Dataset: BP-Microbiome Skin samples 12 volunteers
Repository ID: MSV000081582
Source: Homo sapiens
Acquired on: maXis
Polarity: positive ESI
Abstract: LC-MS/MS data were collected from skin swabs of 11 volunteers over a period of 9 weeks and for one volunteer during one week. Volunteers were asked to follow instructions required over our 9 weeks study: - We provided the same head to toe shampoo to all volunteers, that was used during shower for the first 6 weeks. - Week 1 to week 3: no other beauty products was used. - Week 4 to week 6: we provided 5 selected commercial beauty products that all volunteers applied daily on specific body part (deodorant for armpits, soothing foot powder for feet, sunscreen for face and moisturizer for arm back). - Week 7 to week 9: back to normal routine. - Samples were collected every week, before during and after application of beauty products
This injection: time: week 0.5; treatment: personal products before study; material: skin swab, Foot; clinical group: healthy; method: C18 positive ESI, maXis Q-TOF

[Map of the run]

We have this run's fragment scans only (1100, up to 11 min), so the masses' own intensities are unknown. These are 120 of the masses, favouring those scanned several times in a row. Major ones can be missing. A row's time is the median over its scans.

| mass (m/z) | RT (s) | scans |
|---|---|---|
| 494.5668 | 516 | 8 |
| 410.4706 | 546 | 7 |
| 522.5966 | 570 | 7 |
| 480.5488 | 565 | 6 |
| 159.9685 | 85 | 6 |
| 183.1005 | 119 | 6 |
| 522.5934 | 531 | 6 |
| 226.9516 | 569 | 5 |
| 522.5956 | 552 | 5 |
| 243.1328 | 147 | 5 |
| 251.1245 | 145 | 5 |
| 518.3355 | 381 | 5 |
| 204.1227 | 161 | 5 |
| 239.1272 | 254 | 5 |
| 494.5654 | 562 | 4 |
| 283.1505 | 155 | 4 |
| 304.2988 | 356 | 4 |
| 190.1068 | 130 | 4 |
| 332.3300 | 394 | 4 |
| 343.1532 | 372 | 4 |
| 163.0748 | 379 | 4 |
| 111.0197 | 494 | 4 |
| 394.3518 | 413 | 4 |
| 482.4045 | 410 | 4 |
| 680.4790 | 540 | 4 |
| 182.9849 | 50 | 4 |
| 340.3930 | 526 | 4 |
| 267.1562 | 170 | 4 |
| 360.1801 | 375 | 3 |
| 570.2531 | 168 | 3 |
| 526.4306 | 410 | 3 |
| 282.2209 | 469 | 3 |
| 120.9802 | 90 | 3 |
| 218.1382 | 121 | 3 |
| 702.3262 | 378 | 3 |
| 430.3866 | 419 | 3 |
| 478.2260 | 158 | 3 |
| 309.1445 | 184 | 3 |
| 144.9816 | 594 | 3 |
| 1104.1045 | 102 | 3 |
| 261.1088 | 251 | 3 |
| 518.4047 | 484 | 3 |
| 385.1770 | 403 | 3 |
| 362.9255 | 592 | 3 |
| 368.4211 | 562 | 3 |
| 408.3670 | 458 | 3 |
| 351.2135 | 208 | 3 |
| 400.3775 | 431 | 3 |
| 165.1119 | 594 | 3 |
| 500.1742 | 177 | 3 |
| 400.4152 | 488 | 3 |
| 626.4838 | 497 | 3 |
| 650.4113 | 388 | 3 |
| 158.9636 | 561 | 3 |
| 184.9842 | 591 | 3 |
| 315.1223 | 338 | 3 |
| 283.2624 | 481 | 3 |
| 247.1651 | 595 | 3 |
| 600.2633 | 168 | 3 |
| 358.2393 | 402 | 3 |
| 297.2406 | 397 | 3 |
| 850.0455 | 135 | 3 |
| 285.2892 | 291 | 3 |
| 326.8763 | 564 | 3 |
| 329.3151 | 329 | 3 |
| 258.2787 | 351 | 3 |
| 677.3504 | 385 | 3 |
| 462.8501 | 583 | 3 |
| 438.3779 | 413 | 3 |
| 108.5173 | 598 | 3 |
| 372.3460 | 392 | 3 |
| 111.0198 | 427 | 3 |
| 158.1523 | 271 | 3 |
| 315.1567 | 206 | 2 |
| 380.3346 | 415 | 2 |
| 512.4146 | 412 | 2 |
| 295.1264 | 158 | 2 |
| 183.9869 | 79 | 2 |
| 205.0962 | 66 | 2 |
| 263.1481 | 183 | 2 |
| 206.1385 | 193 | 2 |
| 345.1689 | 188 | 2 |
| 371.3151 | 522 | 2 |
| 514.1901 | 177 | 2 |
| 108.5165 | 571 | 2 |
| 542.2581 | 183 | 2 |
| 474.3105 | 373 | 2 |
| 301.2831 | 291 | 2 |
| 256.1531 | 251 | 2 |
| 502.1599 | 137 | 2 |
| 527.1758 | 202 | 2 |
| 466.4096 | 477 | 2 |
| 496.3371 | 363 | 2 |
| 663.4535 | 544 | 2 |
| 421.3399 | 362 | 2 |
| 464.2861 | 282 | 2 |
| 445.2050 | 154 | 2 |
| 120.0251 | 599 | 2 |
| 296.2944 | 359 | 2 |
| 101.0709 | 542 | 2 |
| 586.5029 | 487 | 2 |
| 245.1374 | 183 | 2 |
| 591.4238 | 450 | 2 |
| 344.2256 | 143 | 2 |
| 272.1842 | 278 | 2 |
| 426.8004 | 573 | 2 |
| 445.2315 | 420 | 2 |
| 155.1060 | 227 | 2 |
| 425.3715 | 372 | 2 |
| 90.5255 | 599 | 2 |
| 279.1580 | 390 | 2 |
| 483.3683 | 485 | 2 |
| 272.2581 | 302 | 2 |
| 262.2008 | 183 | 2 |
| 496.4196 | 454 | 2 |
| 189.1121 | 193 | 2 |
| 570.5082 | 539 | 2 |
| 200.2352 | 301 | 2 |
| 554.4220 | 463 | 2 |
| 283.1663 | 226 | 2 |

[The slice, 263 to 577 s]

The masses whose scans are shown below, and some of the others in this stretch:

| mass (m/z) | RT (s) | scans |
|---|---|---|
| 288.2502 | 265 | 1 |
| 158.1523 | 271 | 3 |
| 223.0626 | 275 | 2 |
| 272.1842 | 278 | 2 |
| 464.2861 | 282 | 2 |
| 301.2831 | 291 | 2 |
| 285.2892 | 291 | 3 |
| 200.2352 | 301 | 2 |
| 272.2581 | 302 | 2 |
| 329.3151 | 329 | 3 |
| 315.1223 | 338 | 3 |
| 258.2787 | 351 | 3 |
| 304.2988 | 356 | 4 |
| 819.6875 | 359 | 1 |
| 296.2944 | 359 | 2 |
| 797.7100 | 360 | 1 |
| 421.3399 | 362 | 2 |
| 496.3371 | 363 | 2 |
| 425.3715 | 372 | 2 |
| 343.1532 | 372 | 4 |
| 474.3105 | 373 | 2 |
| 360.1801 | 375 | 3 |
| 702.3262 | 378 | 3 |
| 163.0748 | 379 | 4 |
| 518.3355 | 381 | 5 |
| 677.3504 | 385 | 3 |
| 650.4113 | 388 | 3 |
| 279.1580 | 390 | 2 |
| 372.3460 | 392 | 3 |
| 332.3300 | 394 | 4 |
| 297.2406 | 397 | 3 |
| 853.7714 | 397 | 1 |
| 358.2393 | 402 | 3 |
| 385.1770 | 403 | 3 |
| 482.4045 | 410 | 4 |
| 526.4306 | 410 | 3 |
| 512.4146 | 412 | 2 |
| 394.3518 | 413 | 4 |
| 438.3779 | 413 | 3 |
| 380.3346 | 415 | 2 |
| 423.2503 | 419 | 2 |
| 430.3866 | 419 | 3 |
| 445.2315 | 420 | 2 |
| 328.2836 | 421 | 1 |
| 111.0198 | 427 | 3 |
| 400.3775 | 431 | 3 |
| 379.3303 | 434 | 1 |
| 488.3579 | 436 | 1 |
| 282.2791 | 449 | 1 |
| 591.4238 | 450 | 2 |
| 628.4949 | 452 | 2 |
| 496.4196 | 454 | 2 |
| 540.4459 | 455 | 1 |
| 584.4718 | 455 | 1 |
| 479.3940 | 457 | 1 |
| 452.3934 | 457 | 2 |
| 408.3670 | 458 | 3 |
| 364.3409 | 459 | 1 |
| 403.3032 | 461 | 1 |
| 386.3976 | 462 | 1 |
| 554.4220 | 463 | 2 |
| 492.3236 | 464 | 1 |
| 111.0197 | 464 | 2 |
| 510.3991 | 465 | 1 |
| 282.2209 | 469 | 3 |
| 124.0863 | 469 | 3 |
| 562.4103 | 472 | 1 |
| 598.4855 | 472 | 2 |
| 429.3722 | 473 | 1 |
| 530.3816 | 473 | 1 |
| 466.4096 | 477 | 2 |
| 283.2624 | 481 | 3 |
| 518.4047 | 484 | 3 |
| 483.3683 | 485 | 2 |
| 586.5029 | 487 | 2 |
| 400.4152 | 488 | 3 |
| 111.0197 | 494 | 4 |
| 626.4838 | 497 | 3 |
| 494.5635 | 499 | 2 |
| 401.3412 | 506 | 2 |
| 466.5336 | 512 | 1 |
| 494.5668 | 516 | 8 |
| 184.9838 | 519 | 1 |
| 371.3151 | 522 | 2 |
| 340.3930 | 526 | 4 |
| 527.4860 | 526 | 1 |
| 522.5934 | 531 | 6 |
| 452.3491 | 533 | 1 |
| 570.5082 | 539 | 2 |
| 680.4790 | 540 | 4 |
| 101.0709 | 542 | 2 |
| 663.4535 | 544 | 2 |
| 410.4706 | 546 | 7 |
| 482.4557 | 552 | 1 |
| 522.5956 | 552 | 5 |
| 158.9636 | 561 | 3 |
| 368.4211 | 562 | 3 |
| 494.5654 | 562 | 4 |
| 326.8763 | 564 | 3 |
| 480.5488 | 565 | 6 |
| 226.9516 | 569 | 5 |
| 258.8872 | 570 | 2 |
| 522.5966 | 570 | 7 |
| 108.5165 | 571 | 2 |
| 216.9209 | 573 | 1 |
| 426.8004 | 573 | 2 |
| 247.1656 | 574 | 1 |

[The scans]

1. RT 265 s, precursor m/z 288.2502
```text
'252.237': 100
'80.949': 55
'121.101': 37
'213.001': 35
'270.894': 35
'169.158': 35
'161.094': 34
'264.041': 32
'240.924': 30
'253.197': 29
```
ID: Not annotated.

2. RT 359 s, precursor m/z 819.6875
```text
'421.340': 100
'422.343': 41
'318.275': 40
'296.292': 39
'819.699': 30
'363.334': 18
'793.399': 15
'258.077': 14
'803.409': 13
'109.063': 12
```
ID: Tentatively pendecamaine, CCCCCCCCCCCCCCCC(=O)NCCC[N+](C)(C)CC(=O)[O-] or a related isomer (C23H46N2O3, [2M+Na]+). Another ion of the same compound would help confirm this. (p = 0.60).
Peak formulas, by exact mass: 109.063 = C5H10NaO+; 296.292 = C19H38NO+; 819.699 = C46H92N4NaO6+ (precursor)

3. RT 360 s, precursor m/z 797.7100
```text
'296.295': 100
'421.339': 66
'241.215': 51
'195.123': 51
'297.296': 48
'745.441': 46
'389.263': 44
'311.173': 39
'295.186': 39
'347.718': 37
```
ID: Elutes with scan 2, and the two masses fit one molecule, C23H46N2O3, as [2M+Na]+ there and [2M+H]+ here. That would make the ion C46H93N4O6+.

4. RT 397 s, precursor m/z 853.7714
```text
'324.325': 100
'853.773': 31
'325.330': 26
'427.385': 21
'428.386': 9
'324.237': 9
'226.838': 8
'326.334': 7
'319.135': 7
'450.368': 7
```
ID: Tentatively carboxymethyl-dimethyl-[3-(octadecanoylamino)propyl]azanium, CCCCCCCCCCCCCCCCCC(=O)NCCC[N+](C)(C)CC(=O)[O-] or a related isomer (C25H50N2O3, [2M+H]+). Another ion of the same compound would help confirm this. (p = 0.52).
Peak formulas, by exact mass: 324.237 = C15H34NO6+; 324.325 = C21H42NO+; 450.368 = C26H48N3O3+; 853.773 = C50H101N4O6+ (precursor)

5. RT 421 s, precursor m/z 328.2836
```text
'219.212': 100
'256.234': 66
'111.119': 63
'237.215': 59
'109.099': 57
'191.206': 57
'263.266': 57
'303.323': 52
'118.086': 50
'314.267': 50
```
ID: Ion formula probably C19H38NO3+. Some main peaks are unassigned, so the spectrum may be mixed.

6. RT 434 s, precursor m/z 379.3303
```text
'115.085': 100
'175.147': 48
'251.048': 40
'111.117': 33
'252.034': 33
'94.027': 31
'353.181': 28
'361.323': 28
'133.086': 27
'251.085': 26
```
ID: Small ions: 115.085 C5H11N2O+, 111.117 C8H15+.

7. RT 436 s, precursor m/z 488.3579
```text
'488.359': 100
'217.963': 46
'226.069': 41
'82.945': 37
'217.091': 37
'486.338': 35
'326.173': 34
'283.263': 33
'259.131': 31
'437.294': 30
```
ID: Ion formula probably C24H51NNaO7+. Another ion of the same compound would help confirm this.

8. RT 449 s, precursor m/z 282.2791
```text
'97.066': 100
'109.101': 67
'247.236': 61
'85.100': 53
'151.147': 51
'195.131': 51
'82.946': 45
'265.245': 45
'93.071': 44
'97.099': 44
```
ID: Ion formula C18H36NO+; adduct and structure open. (p = 0.91).
Peak formulas, by exact mass: 85.100 = C6H13+; 93.071 = C7H9+; 97.066 = C6H9O+; 109.101 = C8H13+; 151.147 = C11H19+

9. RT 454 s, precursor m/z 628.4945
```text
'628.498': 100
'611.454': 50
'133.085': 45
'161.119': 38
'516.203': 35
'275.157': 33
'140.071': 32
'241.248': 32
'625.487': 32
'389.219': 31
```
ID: Ion formula probably C32H70NO10+. A better scan would help confirm this. Some main peaks are unassigned, so the spectrum may be mixed.

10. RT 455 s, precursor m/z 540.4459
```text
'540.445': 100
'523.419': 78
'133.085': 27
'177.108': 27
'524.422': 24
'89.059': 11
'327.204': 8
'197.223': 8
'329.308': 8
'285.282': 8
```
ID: Ion formula probably C28H62NO8+. (p = 0.58).
Peak formulas, by exact mass: 327.204 = C14H31O8+; 523.419 = C28H59O8+; 540.445 = C28H62NO8+ (precursor)
Chance of each structure for C28H58O8 [M+NH4]+: CCCCCCCCCCCCCCOCCOCCOCCOCCOCCOCCOCCO 38%; other 62%

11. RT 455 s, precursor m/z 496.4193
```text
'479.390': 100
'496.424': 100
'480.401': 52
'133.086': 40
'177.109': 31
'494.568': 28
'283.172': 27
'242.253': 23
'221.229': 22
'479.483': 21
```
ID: Ion formula probably C26H58NO7+. A better scan would help confirm this. Some main peaks are unassigned, so the spectrum may be mixed.

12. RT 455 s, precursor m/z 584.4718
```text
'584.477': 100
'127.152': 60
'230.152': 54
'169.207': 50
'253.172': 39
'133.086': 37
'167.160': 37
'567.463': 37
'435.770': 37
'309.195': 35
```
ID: Ion formula probably C30H66NO9+. A better scan would help confirm this. Some main peaks are unassigned, so the spectrum may be mixed.

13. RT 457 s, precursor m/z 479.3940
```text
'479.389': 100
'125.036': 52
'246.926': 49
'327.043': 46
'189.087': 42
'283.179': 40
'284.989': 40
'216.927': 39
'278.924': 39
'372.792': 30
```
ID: Ion formula probably C26H55O7+. A better scan would help confirm this. Some main peaks are unassigned, so the spectrum may be mixed.

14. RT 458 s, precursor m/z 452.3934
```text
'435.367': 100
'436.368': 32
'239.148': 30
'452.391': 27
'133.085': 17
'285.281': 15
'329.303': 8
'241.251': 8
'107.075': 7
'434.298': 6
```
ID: Ion formula probably C24H54NO6+. Another ion of the same compound would help confirm this. (p = 0.73).
Peak formulas, by exact mass: 239.148 = C10H23O6+; 241.251 = C16H33O+; 435.367 = C24H51O6+; 452.391 = C24H54NO6+ (precursor)

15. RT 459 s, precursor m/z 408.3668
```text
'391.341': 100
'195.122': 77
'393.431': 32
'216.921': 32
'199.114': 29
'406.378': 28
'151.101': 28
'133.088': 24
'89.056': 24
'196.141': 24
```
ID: Ion formula probably C22H50NO5+. Some main peaks are unassigned, so the spectrum may be mixed.

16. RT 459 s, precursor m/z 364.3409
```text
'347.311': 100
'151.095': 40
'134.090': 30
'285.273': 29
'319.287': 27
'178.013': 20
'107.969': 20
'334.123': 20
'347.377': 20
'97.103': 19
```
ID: Ion formula probably C20H46NO4+. A better scan would help confirm this. Some main peaks are unassigned, so the spectrum may be mixed.

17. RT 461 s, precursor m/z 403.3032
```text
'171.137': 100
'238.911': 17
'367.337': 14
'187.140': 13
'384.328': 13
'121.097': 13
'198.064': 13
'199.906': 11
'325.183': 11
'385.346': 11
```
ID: [M+H]+ of C22H42O6; best candidate, uncertain: Triethylene glycol bis(2-ethylhexanoate), CCCCC(CC)C(=O)OCCOCCOCCOC(=O)C(CC)CCCC. Some main peaks are unassigned, so the spectrum may be mixed.

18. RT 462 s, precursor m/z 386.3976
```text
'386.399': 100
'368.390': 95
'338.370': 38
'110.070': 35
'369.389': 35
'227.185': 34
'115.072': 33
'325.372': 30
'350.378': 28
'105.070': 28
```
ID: Ion formula probably C24H52NO2+.

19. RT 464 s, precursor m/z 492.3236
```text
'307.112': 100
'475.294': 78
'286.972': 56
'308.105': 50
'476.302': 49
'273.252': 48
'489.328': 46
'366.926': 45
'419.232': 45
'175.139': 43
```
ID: Ion formula probably C28H47NO4P+. This spectrum alone may not be enough to confirm it. Some main peaks are unassigned, so the spectrum may be mixed.

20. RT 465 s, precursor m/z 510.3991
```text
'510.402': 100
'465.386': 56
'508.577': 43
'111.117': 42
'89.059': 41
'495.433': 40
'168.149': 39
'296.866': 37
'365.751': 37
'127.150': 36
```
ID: Ion formula probably C26H56NO8+. This spectrum alone may not be enough to confirm it. Some main peaks are unassigned, so the spectrum may be mixed.

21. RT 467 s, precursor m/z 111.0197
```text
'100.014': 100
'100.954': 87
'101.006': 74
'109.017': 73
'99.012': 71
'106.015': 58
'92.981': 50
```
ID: Ion formula probably C2H8O3P+. A better scan would help confirm this. Some main peaks are unassigned, so the spectrum may be mixed.

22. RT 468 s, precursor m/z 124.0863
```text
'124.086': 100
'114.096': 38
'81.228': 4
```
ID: Ion formula probably C6H10N3+. A better scan would help confirm this.

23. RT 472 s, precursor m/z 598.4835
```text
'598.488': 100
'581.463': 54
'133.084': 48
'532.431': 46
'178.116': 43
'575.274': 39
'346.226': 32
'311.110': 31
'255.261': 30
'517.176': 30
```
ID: Ion formula probably C31H68NO9+. A better scan would help confirm this. Some main peaks are unassigned, so the spectrum may be mixed.

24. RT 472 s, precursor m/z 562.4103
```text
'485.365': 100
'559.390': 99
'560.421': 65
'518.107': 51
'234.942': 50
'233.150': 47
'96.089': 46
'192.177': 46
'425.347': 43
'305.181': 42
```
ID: Ion formula probably C33H56NO6+. Some main peaks are unassigned, so the spectrum may be mixed.

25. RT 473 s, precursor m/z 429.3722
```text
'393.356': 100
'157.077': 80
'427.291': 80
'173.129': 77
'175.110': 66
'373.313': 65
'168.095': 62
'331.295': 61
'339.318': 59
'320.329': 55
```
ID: Ion formula probably C29H49O2+. Some main peaks are unassigned, so the spectrum may be mixed.

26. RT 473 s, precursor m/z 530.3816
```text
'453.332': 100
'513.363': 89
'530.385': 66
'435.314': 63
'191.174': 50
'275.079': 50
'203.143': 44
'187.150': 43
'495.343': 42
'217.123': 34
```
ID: Ion formula probably C32H52NO5+. A better scan would help confirm this.

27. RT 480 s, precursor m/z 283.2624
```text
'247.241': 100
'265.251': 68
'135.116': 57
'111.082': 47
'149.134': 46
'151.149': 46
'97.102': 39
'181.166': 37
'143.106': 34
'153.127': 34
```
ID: Ion formula C18H35O2+; adduct and structure open. (p = 1.00).
Peak formulas, by exact mass: 97.102 = C7H13+; 111.082 = C7H11O+; 135.116 = C10H15+; 143.106 = C8H15O2+; 149.134 = C11H17+; 151.149 = C11H19+; 153.127 = C10H17O+; 247.241 = C18H31+; 265.251 = C18H33O+

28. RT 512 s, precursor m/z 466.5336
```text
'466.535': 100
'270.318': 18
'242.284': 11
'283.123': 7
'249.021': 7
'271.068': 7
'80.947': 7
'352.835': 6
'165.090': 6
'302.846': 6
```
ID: Ion formula probably C32H68N+.

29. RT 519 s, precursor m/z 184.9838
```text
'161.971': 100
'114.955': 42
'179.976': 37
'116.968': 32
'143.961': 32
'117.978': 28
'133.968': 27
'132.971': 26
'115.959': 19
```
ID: Likely inorganic or metal-containing ion. (p = 0.80)

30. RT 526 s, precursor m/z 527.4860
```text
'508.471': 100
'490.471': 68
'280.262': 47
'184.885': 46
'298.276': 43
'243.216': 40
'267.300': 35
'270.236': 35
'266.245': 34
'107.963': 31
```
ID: Ion formula probably C32H64NO4+. The selected precursor is its M+1 isotope peak.

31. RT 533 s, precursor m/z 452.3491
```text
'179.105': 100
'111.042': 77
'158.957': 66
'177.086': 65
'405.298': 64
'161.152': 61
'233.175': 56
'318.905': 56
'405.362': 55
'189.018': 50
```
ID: Small ions: 161.152 C9H21O2+.

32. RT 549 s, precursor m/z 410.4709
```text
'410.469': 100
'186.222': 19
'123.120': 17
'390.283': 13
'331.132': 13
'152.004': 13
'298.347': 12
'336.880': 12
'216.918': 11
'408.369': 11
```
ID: Ion formula probably C28H60N+.

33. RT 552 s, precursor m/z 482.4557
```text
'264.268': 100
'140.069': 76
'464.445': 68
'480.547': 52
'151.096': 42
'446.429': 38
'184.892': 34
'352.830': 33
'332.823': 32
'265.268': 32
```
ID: Tentative formulas, best first: C30H60NO3+ 0.84. The first would be C30H59NO3 as [M+H]+. If C30H60NO3+: fragments: 464.445 C30H58NO2+, 264.268 C18H34N+, 140.069 C7H10NO2+. Precursor loses H2O to 464.445.

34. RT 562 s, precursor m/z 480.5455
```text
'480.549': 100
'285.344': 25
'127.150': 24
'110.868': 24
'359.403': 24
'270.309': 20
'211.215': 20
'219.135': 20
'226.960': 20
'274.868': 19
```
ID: Ion formula probably C33H70N+. A better scan would help confirm this. Some main peaks are unassigned, so the spectrum may be mixed.

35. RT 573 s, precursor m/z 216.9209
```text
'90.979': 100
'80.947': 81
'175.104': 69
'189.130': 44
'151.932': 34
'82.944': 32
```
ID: Probably not a sample metabolite as such: salt cluster ion, C2O2ClF3Na3+. A better scan would help confirm this. (p = 0.91)

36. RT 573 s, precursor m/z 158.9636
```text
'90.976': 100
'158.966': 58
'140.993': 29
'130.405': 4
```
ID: Likely salt cluster ion. A better scan would help confirm this. (p = 0.95)

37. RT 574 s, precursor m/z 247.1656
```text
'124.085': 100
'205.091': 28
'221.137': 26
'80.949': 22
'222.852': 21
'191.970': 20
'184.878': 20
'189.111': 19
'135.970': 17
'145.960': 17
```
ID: Ion formula probably C12H19N6+. A better scan would help confirm this. Some main peaks are unassigned, so the spectrum may be mixed.

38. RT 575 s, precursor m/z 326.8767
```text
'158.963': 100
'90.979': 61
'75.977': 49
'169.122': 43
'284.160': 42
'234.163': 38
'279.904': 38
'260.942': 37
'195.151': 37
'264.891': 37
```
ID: Likely inorganic or metal-containing ion. A better scan would help confirm this. (p = 0.78)

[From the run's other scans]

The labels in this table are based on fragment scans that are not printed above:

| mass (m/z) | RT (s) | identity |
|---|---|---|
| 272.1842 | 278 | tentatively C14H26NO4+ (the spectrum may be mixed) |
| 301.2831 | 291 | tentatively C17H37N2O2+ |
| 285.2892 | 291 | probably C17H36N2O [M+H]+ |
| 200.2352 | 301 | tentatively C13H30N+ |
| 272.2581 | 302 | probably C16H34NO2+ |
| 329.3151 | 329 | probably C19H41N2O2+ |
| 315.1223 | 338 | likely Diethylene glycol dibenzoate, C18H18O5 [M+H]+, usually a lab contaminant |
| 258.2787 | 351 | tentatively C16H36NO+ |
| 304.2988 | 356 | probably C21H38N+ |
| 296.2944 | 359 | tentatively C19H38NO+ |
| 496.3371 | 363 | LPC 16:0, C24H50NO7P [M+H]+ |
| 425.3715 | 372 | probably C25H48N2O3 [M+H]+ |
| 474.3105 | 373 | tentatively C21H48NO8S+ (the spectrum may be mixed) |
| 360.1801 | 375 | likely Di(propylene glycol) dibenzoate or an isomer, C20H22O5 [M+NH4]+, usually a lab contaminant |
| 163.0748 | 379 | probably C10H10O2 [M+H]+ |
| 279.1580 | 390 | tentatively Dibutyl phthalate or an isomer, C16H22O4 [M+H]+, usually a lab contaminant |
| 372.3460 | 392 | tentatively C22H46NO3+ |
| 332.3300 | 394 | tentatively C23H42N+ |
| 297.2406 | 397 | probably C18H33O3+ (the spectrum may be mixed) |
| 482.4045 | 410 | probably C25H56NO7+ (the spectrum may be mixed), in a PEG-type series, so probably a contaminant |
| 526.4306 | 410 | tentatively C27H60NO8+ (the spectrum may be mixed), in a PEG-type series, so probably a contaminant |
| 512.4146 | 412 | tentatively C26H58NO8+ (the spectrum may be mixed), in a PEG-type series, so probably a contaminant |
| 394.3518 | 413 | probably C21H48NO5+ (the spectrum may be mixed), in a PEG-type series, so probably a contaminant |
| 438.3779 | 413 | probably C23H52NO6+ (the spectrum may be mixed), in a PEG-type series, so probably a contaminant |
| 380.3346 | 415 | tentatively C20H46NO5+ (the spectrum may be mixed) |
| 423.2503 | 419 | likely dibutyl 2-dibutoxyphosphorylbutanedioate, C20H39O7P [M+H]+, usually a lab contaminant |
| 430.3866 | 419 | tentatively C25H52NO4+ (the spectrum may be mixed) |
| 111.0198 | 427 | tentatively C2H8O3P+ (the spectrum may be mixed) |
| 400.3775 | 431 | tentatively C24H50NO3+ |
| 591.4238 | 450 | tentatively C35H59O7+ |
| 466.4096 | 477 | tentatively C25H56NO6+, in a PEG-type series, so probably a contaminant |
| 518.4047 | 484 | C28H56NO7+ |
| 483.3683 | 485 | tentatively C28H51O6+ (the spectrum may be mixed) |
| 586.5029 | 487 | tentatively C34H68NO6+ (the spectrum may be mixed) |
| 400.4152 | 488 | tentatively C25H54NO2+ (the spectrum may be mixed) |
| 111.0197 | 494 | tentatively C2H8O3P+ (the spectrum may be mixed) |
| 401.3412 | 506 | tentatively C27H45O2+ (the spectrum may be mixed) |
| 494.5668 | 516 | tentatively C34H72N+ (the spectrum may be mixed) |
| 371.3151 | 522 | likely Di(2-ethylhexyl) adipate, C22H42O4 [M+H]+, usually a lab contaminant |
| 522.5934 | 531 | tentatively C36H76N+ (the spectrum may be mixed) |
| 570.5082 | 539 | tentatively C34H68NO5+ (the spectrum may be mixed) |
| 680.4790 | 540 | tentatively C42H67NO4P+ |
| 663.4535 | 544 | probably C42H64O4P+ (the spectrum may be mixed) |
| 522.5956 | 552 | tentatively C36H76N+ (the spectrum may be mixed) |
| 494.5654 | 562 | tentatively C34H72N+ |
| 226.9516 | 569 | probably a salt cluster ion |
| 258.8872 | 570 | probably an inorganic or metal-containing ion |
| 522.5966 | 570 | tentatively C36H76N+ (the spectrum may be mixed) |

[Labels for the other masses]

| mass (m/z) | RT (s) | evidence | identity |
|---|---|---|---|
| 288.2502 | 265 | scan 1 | unknown |
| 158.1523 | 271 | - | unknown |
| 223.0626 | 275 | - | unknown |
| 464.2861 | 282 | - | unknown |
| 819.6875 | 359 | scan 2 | tentatively pendecamaine or an isomer, C23H46N2O3 [2M+Na]+, usually a lab contaminant |
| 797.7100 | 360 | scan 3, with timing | probably [2M+H]+ of the molecule that gives 819.6875 (tentatively pendecamaine or an isomer), usually a lab contaminant |
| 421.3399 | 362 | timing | probably [M+Na]+ of the molecule that gives 819.6875 (tentatively pendecamaine or an isomer), usually a lab contaminant |
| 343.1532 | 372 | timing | probably [M+H]+ of the molecule that gives 360.1801 (likely Di(propylene glycol) dibenzoate or an isomer), usually a lab contaminant |
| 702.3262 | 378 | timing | probably [2M+NH4]+ of the molecule that gives 360.1801 (likely Di(propylene glycol) dibenzoate or an isomer), usually a lab contaminant |
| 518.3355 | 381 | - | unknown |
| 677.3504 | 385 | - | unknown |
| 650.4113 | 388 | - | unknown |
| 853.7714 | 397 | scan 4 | tentatively carboxymethyl-dimethyl-[3-(octadecanoylamino)propyl]azanium or an isomer, C25H50N2O3 [2M+H]+, usually a lab contaminant |
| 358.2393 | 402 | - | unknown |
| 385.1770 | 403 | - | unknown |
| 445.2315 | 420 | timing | probably [M+Na]+ of the molecule that gives 423.2503 (likely dibutyl 2-dibutoxyphosphorylbutanedioate), usually a lab contaminant |
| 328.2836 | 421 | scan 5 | tentatively C19H38NO3+ (the spectrum may be mixed) |
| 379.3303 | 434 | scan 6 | unknown |
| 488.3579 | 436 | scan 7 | tentatively C24H51NNaO7+ |
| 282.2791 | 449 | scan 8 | C18H36NO+ |
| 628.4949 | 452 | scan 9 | tentatively C32H70NO10+ (the spectrum may be mixed), in a PEG-type series, so probably a contaminant |
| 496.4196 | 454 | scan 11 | tentatively C26H58NO7+ (the spectrum may be mixed), in a PEG-type series, so probably a contaminant |
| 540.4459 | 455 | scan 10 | tentatively C28H62NO8+, in a PEG-type series, so probably a contaminant |
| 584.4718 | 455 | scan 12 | tentatively C30H66NO9+ (the spectrum may be mixed), in a PEG-type series, so probably a contaminant |
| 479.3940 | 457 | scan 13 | tentatively C26H55O7+ (the spectrum may be mixed) |
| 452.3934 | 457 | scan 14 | tentatively C24H54NO6+, in a PEG-type series, so probably a contaminant |
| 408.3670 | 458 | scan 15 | tentatively C22H50NO5+ (the spectrum may be mixed), in a PEG-type series, so probably a contaminant |
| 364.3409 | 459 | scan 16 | tentatively C20H46NO4+ (the spectrum may be mixed), in a PEG-type series, so probably a contaminant |
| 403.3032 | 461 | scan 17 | tentatively Triethylene glycol bis(2-ethylhexanoate), C22H42O6 [M+H]+ (the spectrum may be mixed), usually a lab contaminant |
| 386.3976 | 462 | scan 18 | tentatively C24H52NO2+ |
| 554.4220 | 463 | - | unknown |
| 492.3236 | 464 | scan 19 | tentatively C28H47NO4P+ (the spectrum may be mixed) |
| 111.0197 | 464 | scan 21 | tentatively C2H8O3P+ (the spectrum may be mixed) |
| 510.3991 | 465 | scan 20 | tentatively C26H56NO8+ (the spectrum may be mixed) |
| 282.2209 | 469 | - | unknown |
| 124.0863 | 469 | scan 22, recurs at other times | tentatively C6H10N3+ (perhaps background, or a peak's tail) |
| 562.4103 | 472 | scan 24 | tentatively C33H56NO6+ (the spectrum may be mixed) |
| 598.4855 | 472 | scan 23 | tentatively C31H68NO9+ (the spectrum may be mixed), in a PEG-type series, so probably a contaminant |
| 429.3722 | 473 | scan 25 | tentatively C29H49O2+ (the spectrum may be mixed) |
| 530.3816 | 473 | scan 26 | tentatively C32H52NO5+ |
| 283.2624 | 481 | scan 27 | C18H35O2+ |
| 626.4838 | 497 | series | probably a PEG-type polymer or detergent, one of a series with steps of C2H4O |
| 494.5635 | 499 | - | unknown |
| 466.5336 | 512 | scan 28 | tentatively C32H68N+ |
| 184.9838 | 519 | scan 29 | probably an inorganic or metal-containing ion |
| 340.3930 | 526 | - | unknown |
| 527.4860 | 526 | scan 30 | perhaps an isotope peak of C32H64NO4+ |
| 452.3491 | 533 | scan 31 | unknown |
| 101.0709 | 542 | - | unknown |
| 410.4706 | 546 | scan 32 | tentatively C28H60N+ |
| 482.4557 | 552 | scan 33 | unknown |
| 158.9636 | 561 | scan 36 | probably a salt cluster ion |
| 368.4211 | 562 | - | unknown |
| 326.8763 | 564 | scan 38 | probably an inorganic or metal-containing ion |
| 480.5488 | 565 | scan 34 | tentatively C33H70N+ (the spectrum may be mixed) |
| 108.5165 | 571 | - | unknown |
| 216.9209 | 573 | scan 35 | probably a salt cluster ion |
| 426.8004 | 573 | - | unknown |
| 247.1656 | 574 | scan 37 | tentatively C12H19N6+ (the spectrum may be mixed) |

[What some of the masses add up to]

- At 359 s, 3 masses probably come from one molecule, tentatively pendecamaine or an isomer (C23H46N2O3), usually a lab contaminant: 819.6875 [2M+Na]+, 421.3399 [M+Na]+ and 797.7100 [2M+H]+.
- At 375 s, 3 masses probably come from one molecule, likely Di(propylene glycol) dibenzoate or an isomer (C20H22O5), usually a lab contaminant: 360.1801 [M+NH4]+, 343.1532 [M+H]+ and 702.3262 [2M+NH4]+.
- At 419 s, 2 masses probably come from one molecule, likely dibutyl 2-dibutoxyphosphorylbutanedioate (C20H39O7P), usually a lab contaminant: 423.2503 [M+H]+ and 445.2315 [M+Na]+.